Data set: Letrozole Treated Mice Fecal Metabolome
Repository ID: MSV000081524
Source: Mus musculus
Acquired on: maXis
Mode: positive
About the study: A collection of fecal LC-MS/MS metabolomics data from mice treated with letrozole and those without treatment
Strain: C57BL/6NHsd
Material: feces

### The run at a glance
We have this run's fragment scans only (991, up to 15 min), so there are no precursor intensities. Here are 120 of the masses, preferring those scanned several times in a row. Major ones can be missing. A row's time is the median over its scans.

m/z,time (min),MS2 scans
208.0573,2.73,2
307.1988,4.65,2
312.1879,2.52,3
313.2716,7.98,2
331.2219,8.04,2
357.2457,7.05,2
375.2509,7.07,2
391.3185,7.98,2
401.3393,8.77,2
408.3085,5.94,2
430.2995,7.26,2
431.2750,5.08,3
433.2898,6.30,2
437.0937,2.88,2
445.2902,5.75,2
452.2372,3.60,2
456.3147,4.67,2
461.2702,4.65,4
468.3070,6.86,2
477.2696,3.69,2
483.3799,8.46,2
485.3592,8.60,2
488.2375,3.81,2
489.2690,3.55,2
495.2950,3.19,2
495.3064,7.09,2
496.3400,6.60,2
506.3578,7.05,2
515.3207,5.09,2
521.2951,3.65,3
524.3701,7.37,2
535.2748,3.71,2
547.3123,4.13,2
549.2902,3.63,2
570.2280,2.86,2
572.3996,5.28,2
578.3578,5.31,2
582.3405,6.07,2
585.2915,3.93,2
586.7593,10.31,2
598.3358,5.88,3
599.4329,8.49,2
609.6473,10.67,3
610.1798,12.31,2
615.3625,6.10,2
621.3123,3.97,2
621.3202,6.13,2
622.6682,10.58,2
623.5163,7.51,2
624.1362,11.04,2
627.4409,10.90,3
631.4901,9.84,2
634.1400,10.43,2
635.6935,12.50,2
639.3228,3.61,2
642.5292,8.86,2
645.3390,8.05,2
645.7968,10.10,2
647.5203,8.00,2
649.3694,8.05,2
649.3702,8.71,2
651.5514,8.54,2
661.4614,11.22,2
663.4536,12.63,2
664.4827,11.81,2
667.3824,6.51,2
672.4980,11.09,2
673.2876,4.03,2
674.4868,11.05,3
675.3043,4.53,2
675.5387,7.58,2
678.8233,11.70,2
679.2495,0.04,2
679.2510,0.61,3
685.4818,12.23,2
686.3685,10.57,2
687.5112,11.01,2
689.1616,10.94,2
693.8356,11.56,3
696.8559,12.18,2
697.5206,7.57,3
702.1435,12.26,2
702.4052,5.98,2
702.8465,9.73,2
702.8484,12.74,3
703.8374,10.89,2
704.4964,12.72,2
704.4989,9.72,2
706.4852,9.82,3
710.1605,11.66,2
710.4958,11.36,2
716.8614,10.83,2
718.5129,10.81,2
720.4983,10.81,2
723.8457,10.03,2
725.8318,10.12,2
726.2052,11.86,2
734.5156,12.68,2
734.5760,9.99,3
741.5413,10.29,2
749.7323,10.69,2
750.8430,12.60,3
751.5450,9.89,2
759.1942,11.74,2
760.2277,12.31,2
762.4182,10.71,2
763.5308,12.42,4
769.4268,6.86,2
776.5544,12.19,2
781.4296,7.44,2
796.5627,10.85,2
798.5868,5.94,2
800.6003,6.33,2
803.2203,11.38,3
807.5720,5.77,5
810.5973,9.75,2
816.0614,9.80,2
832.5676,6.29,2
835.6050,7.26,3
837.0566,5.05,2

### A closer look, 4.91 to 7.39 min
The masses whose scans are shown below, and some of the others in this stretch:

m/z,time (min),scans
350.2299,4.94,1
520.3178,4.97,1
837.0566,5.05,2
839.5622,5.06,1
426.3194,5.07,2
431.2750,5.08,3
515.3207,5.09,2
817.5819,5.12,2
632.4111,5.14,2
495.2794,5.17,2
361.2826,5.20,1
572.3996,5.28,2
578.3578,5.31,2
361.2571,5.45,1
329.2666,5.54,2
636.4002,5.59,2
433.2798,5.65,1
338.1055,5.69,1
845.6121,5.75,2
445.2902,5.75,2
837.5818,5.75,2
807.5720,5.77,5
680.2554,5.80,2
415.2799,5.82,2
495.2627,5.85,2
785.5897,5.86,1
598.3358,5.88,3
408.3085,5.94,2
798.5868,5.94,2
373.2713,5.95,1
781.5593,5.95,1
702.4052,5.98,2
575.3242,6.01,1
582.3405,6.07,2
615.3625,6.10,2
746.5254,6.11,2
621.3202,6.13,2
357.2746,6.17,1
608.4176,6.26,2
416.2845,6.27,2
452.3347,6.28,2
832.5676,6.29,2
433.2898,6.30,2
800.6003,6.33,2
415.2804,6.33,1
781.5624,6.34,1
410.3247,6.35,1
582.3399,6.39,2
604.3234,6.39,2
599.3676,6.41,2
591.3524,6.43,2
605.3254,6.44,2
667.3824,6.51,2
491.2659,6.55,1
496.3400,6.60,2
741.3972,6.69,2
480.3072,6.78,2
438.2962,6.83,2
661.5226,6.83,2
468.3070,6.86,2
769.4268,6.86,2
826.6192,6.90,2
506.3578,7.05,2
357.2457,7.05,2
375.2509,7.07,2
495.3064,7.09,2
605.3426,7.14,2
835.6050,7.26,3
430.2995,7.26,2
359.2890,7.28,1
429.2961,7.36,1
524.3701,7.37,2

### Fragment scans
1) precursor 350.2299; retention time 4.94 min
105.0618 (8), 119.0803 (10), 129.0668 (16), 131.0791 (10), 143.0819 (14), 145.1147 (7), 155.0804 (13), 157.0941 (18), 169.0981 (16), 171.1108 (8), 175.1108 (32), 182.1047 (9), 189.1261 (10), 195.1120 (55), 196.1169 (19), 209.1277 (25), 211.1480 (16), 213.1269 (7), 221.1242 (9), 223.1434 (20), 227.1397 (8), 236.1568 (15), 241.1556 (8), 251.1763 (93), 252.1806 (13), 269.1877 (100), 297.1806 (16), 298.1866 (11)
Likely formula C20H28O4 ([M+NH4]+, ion C20H32NO4+).
Candidates for C20H28O4 [M+NH4]+, with the chance of each:
- CC(CO)c1ccc2c(c1)C(O)CC1C(C)(C(=O)O)CCCC21C (16%)
- CC(C)(O)c1ccc2c(c1)C(O)CC1C(C)(C(=O)O)CCCC21C (14%)
- CC(C)(O)c1ccc2c(c1)CCC1C(C)(C(=O)O)CCC(O)C21C (3%)
- CC(CO)c1ccc2c(c1)CCC1C(C)(C(=O)O)CCC(O)C21C (3%)
- 1beta,7beta-Dihydroxydehydroabietic acid, CC(C)c1ccc2c(c1)C(O)CC1C(C)(C(=O)O)CCC(O)C21C (3%)
- not listed (61%)
Peak assignments:
- 169.0981: C13H13+
- 175.1108: C12H15O+
- 189.1261: C13H17O+
- 241.1556: C17H21O+
- 251.1763: C19H23+
- 269.1877: C19H25O+
- 297.1806: C20H25O2+ (loss of 2 H2O + NH3)

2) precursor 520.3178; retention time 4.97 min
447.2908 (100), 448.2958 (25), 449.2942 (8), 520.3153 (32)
Tentative composition C24H48NaO10+. What was isolated is the M+1 isotope of that ion.

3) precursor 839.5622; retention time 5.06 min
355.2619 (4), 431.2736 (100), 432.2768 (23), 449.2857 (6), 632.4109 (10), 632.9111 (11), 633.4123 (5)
Composition C48H80NaO10+; not identified further. Likely class: Steroids and steroid derivatives.
Peak assignments:
- 449.2857: C26H41O6+

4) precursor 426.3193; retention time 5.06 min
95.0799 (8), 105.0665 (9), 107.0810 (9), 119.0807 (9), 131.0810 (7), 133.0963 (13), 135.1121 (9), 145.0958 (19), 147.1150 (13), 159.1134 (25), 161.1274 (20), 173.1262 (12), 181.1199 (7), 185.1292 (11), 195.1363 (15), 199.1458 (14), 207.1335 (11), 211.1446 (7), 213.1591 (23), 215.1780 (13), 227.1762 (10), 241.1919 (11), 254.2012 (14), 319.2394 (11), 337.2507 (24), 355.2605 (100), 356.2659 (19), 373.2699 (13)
[M+NH4]+ of C24H40O5; best candidate, uncertain: Muricholic acid, CC(CCC(=O)O)C1CCC2C3C(O)C(O)C4CC(O)CCC4(C)C3CCC12C. Likely class: Steroids and steroid derivatives.
Candidates for C24H40O5 [M+NH4]+, with the chance of each:
- Muricholic acid, CC(CCC(=O)O)C1CCC2C3C(O)C(O)C4CC(O)CCC4(C)C3CCC12C (50%)
- 3beta,5alpha,6beta-Trihydroxycholan-24-oic Acid, CC(CCC(=O)O)C1CCC2C3CC(O)C4(O)CC(O)CCC4(C)C3CCC12C (5%)
- CC(CCC(=O)O)C1CCC2C3C(O)CC4CC(O)CCC4(C)C3C(O)CC12C (5%)
- CC(CCC(=O)O)C1CC2C3C(O)CC4CC(O)CCC4(C)C3CC(O)C2(C)C1 (4%)
- avicholic acid, CC(CCC(=O)O)C1C(O)CC2C3C(O)CC4CC(O)CCC4(C)C3CCC21C (4%)
- not listed (32%)
Peak assignments:
- 147.1150: C11H15+
- 181.1199: C11H17O2+
- 185.1292: C14H17+
- 195.1363: C12H19O2+
- 199.1458: C15H19+
- 211.1446: C16H19+
- 215.1780: C16H23+
- 227.1762: C17H23+
- 337.2507: C24H33O+
- 355.2605: C24H35O2+
- 373.2699: C24H37O3+ (loss of 2 H2O + NH3)

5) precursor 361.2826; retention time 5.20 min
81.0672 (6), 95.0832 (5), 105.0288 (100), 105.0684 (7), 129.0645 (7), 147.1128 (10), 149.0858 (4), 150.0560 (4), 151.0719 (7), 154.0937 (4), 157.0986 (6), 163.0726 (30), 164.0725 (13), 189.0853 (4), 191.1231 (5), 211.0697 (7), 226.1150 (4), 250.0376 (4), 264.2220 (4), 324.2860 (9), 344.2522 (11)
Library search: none. No confident formula. Losses from the precursor: NH3 to 344.2522. Low-mass fragments fit 105.0684 C8H9+.

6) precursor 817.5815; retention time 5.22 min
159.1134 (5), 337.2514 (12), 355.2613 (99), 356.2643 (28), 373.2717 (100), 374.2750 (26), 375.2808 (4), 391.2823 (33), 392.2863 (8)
Comes out with scan 4, and together they fit one molecule, C24H40O5, as [M+NH4]+ there and [2M+H]+ here. That would make the ion C48H81O10+.
Peak assignments:
- 355.2613: C24H35O2+
- 373.2717: C24H37O3+
- 391.2823: C24H39O4+

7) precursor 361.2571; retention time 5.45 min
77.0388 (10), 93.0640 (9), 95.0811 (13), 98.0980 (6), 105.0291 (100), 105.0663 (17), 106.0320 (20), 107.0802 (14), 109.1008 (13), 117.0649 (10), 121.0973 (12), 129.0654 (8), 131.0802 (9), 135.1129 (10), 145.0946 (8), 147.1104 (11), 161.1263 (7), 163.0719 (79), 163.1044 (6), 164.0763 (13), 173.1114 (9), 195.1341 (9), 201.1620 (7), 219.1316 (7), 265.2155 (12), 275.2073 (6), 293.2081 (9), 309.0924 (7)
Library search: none. No confident formula. Low-mass fragments fit 147.1104 C6H15N2O2+, 145.0946 C6H13N2O2+, 109.1008 C8H13+, 107.0802 C3H11N2O2+, 77.0388 C6H5+.

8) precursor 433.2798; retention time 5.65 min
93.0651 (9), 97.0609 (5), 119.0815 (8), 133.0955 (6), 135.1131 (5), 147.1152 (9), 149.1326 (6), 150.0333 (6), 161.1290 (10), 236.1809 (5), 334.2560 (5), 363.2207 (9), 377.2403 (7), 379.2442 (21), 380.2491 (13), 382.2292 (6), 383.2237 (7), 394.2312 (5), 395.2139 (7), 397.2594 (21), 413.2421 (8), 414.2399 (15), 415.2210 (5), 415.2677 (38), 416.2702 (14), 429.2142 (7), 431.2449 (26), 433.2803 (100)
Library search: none. No confident formula. Losses from the precursor: H2O to 415.2677, 3 H2O to 379.2442. Low-mass fragments fit 147.1152 C11H15+, 133.0955 C5H13N2O2+.

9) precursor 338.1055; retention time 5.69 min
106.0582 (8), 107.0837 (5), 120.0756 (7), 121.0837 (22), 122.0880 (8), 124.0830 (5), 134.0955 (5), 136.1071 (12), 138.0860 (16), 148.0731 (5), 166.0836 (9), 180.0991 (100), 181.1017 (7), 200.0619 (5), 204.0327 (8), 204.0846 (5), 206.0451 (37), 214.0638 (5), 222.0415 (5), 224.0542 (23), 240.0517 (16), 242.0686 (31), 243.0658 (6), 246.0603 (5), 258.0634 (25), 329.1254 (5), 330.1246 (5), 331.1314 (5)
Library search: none. No confident formula. Low-mass fragments fit 134.0955 C9H12N+, 121.0837 C5H13O3+, 107.0837 C8H11+.

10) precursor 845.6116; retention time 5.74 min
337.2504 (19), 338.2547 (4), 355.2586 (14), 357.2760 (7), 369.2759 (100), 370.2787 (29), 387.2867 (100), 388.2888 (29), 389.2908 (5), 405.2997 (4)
Composition C50H85O10+; not identified further. Likely class: Steroids and steroid derivatives.
Peak assignments:
- 337.2504: C24H33O+
- 355.2586: C24H35O2+
- 357.2760: C24H37O2+
- 369.2759: C25H37O2+
- 387.2867: C25H39O3+

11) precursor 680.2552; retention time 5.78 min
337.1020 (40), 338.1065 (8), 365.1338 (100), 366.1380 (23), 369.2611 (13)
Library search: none. Ranked ion formulas (unconfirmed): C32H42NO15+, score 0.19.

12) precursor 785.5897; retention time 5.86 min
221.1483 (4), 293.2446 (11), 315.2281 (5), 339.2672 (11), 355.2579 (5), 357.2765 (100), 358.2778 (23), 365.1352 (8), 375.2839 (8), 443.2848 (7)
Composition C48H81O8+; not identified further. Likely class: Steroids and steroid derivatives.
Peak assignments:
- 293.2446: C19H33O2+
- 315.2281: C21H31O2+
- 355.2579: C24H35O2+
- 357.2765: C24H37O2+
- 365.1352: C22H21O5+
- 375.2839: C24H39O3+

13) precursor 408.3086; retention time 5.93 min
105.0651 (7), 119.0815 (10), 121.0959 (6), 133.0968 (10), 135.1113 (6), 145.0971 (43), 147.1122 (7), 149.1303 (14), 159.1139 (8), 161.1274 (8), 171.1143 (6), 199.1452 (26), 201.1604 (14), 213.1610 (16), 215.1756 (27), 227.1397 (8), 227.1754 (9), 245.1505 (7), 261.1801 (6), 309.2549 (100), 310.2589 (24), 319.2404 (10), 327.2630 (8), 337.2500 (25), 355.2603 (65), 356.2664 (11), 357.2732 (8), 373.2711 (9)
[M+NH4]+ of C24H38O4; best candidate, uncertain: 12-Ketolithocholic acid, CC(CCC(=O)O)C1CCC2C3CCC4CC(O)CCC4(C)C3CC(=O)C12C. Likely class: Steroids and steroid derivatives.
Candidates for C24H38O4 [M+NH4]+, with the chance of each:
- 12-Ketolithocholic acid, CC(CCC(=O)O)C1CCC2C3CCC4CC(O)CCC4(C)C3CC(=O)C12C (56%)
- 7beta-Hydroxy-12-oxo-5beta-cholan-24-oic Acid, CC(CCC(=O)O)C1CCC2C3C(O)CC4CCCCC4(C)C3CC(=O)C12C (7%)
- 3a,7k-chenodeoxy-cholic-acid, CC(CCC(=O)O)C1CCC2C3C(=O)CC4CC(O)CCC4(C)C3CCC12C (6%)
- not listed (31%)
Peak assignments:
- 149.1303: C11H17+
- 171.1143: C13H15+
- 199.1452: C15H19+
- 201.1604: C15H21+
- 213.1610: C16H21+
- 215.1756: C16H23+
- 309.2549: C23H33+
- 319.2404: C24H31+
- 327.2630: C23H35O+
- 337.2500: C24H33O+
- 355.2603: C24H35O2+ (loss of 2 H2O + NH3)
- 373.2711: C24H37O3+ (loss of H2O + NH3)

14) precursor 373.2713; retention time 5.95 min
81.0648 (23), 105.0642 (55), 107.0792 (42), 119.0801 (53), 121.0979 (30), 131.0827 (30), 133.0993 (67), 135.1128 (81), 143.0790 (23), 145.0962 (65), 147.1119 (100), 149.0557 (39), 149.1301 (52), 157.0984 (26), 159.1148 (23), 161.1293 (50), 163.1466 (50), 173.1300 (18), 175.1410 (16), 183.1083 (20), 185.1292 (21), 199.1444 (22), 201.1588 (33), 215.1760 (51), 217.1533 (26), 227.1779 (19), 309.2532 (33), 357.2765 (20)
Appears at about the same time as scan 13, and together they fit one molecule, C24H38O4, as [M+NH4]+ there and [M+H-H2O]+ here. So this ion is probably C24H37O3+.

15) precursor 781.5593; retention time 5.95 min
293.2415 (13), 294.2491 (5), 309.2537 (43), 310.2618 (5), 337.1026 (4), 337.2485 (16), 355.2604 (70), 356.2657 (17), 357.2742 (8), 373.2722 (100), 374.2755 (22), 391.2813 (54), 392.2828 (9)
Appears at about the same time as scan 13, and together they fit one molecule, C24H38O4, as [M+NH4]+ there and [2M+H]+ here. That would make the ion C48H77O8+.
Peak assignments:
- 309.2537: C23H33+
- 337.1026: C20H17O5+
- 337.2485: C24H33O+
- 355.2604: C24H35O2+
- 357.2742: C24H37O2+
- 373.2722: C24H37O3+
- 391.2813: C24H39O4+

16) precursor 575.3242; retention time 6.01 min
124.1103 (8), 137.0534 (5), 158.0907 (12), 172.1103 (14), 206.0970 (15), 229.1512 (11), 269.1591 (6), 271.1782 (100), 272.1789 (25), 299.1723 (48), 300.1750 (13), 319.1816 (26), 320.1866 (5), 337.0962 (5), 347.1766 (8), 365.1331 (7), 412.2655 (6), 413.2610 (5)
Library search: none. No confident formula. Low-mass fragments fit 172.1103 C12H14N+, 124.1103 C8H14N+.

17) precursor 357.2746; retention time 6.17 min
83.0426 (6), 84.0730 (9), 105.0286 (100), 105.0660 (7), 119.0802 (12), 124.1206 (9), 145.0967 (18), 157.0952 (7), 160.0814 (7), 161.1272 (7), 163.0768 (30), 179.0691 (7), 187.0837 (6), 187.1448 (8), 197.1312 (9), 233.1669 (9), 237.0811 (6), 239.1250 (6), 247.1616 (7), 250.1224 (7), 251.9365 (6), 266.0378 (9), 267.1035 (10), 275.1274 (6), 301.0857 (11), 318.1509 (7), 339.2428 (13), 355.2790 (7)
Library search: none. Ranked ion formulas (unconfirmed): C19H37N2O4+, score 0.17.

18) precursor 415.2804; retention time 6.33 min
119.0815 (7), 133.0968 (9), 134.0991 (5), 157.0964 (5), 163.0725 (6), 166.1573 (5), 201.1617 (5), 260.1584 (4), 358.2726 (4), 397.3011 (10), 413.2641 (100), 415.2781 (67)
Tentative composition C24H40NaO4+.

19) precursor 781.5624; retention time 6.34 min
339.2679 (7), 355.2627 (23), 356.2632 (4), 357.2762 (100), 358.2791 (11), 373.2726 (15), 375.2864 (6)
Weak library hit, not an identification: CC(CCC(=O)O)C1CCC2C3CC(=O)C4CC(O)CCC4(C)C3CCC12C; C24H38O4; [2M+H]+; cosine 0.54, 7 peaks. No confident formula.

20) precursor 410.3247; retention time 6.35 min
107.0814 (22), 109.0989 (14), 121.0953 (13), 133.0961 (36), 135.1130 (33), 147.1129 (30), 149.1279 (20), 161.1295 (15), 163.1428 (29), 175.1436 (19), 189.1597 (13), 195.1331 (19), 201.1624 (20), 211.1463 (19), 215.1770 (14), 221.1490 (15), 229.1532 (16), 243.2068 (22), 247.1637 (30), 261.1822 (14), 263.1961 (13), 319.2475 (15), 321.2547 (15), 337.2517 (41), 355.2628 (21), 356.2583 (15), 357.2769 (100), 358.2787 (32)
[M+NH4]+ of C24H40O4; a weak lead is ChenoDeoxyCholic acid, CC(CCC(=O)O)C1CCC2C3C(O)CC4CC(O)CCC4(C)C3CCC12C or something close to it. Much of the strong signal is not assigned to this ion.

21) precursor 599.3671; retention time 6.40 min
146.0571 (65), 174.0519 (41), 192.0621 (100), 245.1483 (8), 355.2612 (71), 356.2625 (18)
Likely formula C34H47NO7 ([M+NH4]+, ion C34H51N2O7+).
Candidates for C34H47NO7 [M+NH4]+, with the chance of each:
- CC(CCC(=O)O)C1CCC2C3C(O)CC4CC(OC(=O)CC5C(=O)Nc6ccccc65)CCC4(C)C3CC(O)C12C (in silico) (15%)
- not listed (85%)
Peak assignments:
- 174.0519: C10H8NO2+
- 192.0621: C10H10NO3+
- 245.1483: C11H21N2O4+
- 355.2612: C24H35O2+

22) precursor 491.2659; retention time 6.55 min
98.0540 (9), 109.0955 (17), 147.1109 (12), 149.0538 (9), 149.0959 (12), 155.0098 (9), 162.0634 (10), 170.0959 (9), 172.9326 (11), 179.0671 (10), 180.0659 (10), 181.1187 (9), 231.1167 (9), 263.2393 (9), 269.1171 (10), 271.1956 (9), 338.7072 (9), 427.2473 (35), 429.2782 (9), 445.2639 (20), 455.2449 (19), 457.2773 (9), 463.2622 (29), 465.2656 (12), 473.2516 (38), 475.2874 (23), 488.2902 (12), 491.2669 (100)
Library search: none. No confident formula. Losses from the precursor: H2O to 473.2516, CH2O2 + H2O to 427.2473. Low-mass fragments fit 147.1109 C6H15N2O2+.

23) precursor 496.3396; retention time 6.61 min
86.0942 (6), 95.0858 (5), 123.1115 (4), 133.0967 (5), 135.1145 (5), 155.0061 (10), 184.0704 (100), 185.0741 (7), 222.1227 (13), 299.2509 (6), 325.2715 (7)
Composition C24H51NO7P+; not identified further. Likely class: Glycerophospholipids.
Peak assignments:
- 135.1145: C10H15+
- 184.0704: C5H15NO4P+
- 222.1227: C9H21NO3P+
- 325.2715: C20H37O3+

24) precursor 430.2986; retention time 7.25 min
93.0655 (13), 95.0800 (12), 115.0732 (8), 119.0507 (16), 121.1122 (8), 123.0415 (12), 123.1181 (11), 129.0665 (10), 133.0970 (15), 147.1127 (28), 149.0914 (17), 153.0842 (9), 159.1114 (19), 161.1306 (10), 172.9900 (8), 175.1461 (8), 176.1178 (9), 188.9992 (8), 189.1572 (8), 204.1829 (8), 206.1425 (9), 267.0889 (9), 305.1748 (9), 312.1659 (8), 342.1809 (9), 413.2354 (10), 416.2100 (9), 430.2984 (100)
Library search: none. No confident formula. Low-mass fragments fit 161.1306 C12H17+.

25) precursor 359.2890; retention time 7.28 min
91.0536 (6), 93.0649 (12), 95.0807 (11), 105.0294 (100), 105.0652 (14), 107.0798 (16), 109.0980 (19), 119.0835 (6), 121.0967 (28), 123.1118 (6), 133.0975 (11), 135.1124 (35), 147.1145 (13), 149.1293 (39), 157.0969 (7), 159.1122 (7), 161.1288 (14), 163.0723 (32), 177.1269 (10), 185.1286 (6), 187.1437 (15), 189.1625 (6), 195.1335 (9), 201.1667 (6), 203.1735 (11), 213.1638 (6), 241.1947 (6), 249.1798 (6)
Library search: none. No confident formula. Low-mass fragments fit 147.1145 C11H15+, 107.0798 C3H11N2O2+, 91.0536 C7H7+.

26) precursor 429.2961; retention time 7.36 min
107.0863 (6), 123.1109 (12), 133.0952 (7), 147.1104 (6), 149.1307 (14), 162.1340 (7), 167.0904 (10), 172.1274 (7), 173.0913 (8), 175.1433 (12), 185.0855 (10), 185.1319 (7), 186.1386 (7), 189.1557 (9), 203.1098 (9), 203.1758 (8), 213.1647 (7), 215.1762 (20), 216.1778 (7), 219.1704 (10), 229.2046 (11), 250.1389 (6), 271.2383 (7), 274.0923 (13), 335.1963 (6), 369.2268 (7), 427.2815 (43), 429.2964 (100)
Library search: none. No confident formula. Low-mass fragments fit 149.1307 C11H17+, 147.1104 C6H15N2O2+, 133.0952 C5H13N2O2+.

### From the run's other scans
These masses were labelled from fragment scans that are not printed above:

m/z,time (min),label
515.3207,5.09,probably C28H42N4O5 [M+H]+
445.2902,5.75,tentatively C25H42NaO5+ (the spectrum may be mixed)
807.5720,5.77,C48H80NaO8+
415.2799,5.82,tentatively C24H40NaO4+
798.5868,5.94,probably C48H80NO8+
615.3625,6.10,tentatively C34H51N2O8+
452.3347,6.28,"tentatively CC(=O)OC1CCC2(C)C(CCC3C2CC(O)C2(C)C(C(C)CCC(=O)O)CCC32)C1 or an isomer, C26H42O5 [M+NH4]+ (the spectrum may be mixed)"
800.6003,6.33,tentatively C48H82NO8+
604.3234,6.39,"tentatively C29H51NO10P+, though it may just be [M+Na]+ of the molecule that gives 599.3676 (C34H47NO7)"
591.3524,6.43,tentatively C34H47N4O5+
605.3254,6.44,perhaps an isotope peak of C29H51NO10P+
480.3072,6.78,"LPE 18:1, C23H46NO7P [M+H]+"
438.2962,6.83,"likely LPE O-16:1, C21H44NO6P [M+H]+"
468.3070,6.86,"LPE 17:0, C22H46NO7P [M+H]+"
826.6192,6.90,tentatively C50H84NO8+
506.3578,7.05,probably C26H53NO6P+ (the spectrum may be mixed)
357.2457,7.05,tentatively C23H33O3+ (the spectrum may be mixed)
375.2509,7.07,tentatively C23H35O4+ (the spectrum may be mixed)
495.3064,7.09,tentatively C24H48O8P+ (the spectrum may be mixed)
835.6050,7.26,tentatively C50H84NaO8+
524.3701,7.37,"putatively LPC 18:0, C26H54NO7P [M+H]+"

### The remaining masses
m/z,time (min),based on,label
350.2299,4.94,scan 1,probably C20H28O4 [M+NH4]+
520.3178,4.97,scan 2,perhaps an isotope peak of C24H48NaO10+
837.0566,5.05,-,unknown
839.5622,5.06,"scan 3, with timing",probably [2M+Na]+ of the molecule that gives 426.3194 (tentatively Muricholic acid)
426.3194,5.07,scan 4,"tentatively Muricholic acid, C24H40O5 [M+NH4]+"
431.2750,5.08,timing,probably [M+Na]+ of the molecule that gives 426.3194 (tentatively Muricholic acid)
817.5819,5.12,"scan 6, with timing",probably [2M+H]+ of the molecule that gives 426.3194 (tentatively Muricholic acid)
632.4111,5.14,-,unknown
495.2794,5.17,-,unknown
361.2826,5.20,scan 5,unknown
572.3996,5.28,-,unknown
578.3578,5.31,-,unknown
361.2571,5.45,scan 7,unknown
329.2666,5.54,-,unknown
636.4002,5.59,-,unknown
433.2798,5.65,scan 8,unknown
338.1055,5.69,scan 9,unknown
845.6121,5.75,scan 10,C50H85O10+
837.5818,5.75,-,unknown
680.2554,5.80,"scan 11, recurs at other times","unknown (perhaps background, or a peak's tail)"
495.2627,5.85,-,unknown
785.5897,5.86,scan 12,C48H81O8+
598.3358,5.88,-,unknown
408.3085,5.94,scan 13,"tentatively 12-Ketolithocholic acid, C24H38O4 [M+NH4]+"
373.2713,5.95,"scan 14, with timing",probably [M+H-H2O]+ of the molecule that gives 408.3085 (tentatively 12-Ketolithocholic acid)
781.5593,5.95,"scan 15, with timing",probably [2M+H]+ of the molecule that gives 408.3085 (tentatively 12-Ketolithocholic acid)
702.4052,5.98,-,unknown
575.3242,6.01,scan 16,unknown
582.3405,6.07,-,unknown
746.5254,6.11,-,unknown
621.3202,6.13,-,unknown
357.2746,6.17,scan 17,unknown
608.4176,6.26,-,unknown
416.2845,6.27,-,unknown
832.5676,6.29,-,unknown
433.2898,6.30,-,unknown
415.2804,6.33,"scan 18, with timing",probably [M+Na]+ of the molecule that gives 410.3247 (tentatively ChenoDeoxyCholic acid or an isomer)
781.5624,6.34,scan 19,unknown
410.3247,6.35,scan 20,"tentatively ChenoDeoxyCholic acid or an isomer, C24H40O4 [M+NH4]+ (the spectrum may be mixed)"
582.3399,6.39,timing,probably [M+H]+ of the molecule that gives 599.3676 (C34H47NO7)
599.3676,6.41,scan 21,probably C34H47NO7 [M+NH4]+
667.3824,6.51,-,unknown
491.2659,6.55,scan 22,unknown
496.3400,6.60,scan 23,C24H51NO7P+
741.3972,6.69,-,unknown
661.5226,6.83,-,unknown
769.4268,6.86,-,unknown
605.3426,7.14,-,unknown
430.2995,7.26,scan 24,unknown
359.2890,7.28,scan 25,unknown
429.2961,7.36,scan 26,unknown

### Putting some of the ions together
- At 5.07 min, 4 masses probably come from one molecule, tentatively Muricholic acid (C24H40O5): 426.3194 [M+NH4]+, 431.2750 [M+Na]+, 817.5819 [2M+H]+ and 839.5622 [2M+Na]+.
- At 5.94 min, 3 masses probably come from one molecule, tentatively 12-Ketolithocholic acid (C24H38O4): 408.3085 [M+NH4]+, 373.2713 [M+H-H2O]+ and 781.5593 [2M+H]+.
- At 6.35 min, 2 masses probably come from one molecule, tentatively ChenoDeoxyCholic acid or an isomer (C24H40O4): 410.3247 [M+NH4]+ and 415.2804 [M+Na]+.
- At 6.41 min, 2 masses probably come from one molecule, C34H47NO7: 599.3676 [M+NH4]+ and 582.3399 [M+H]+.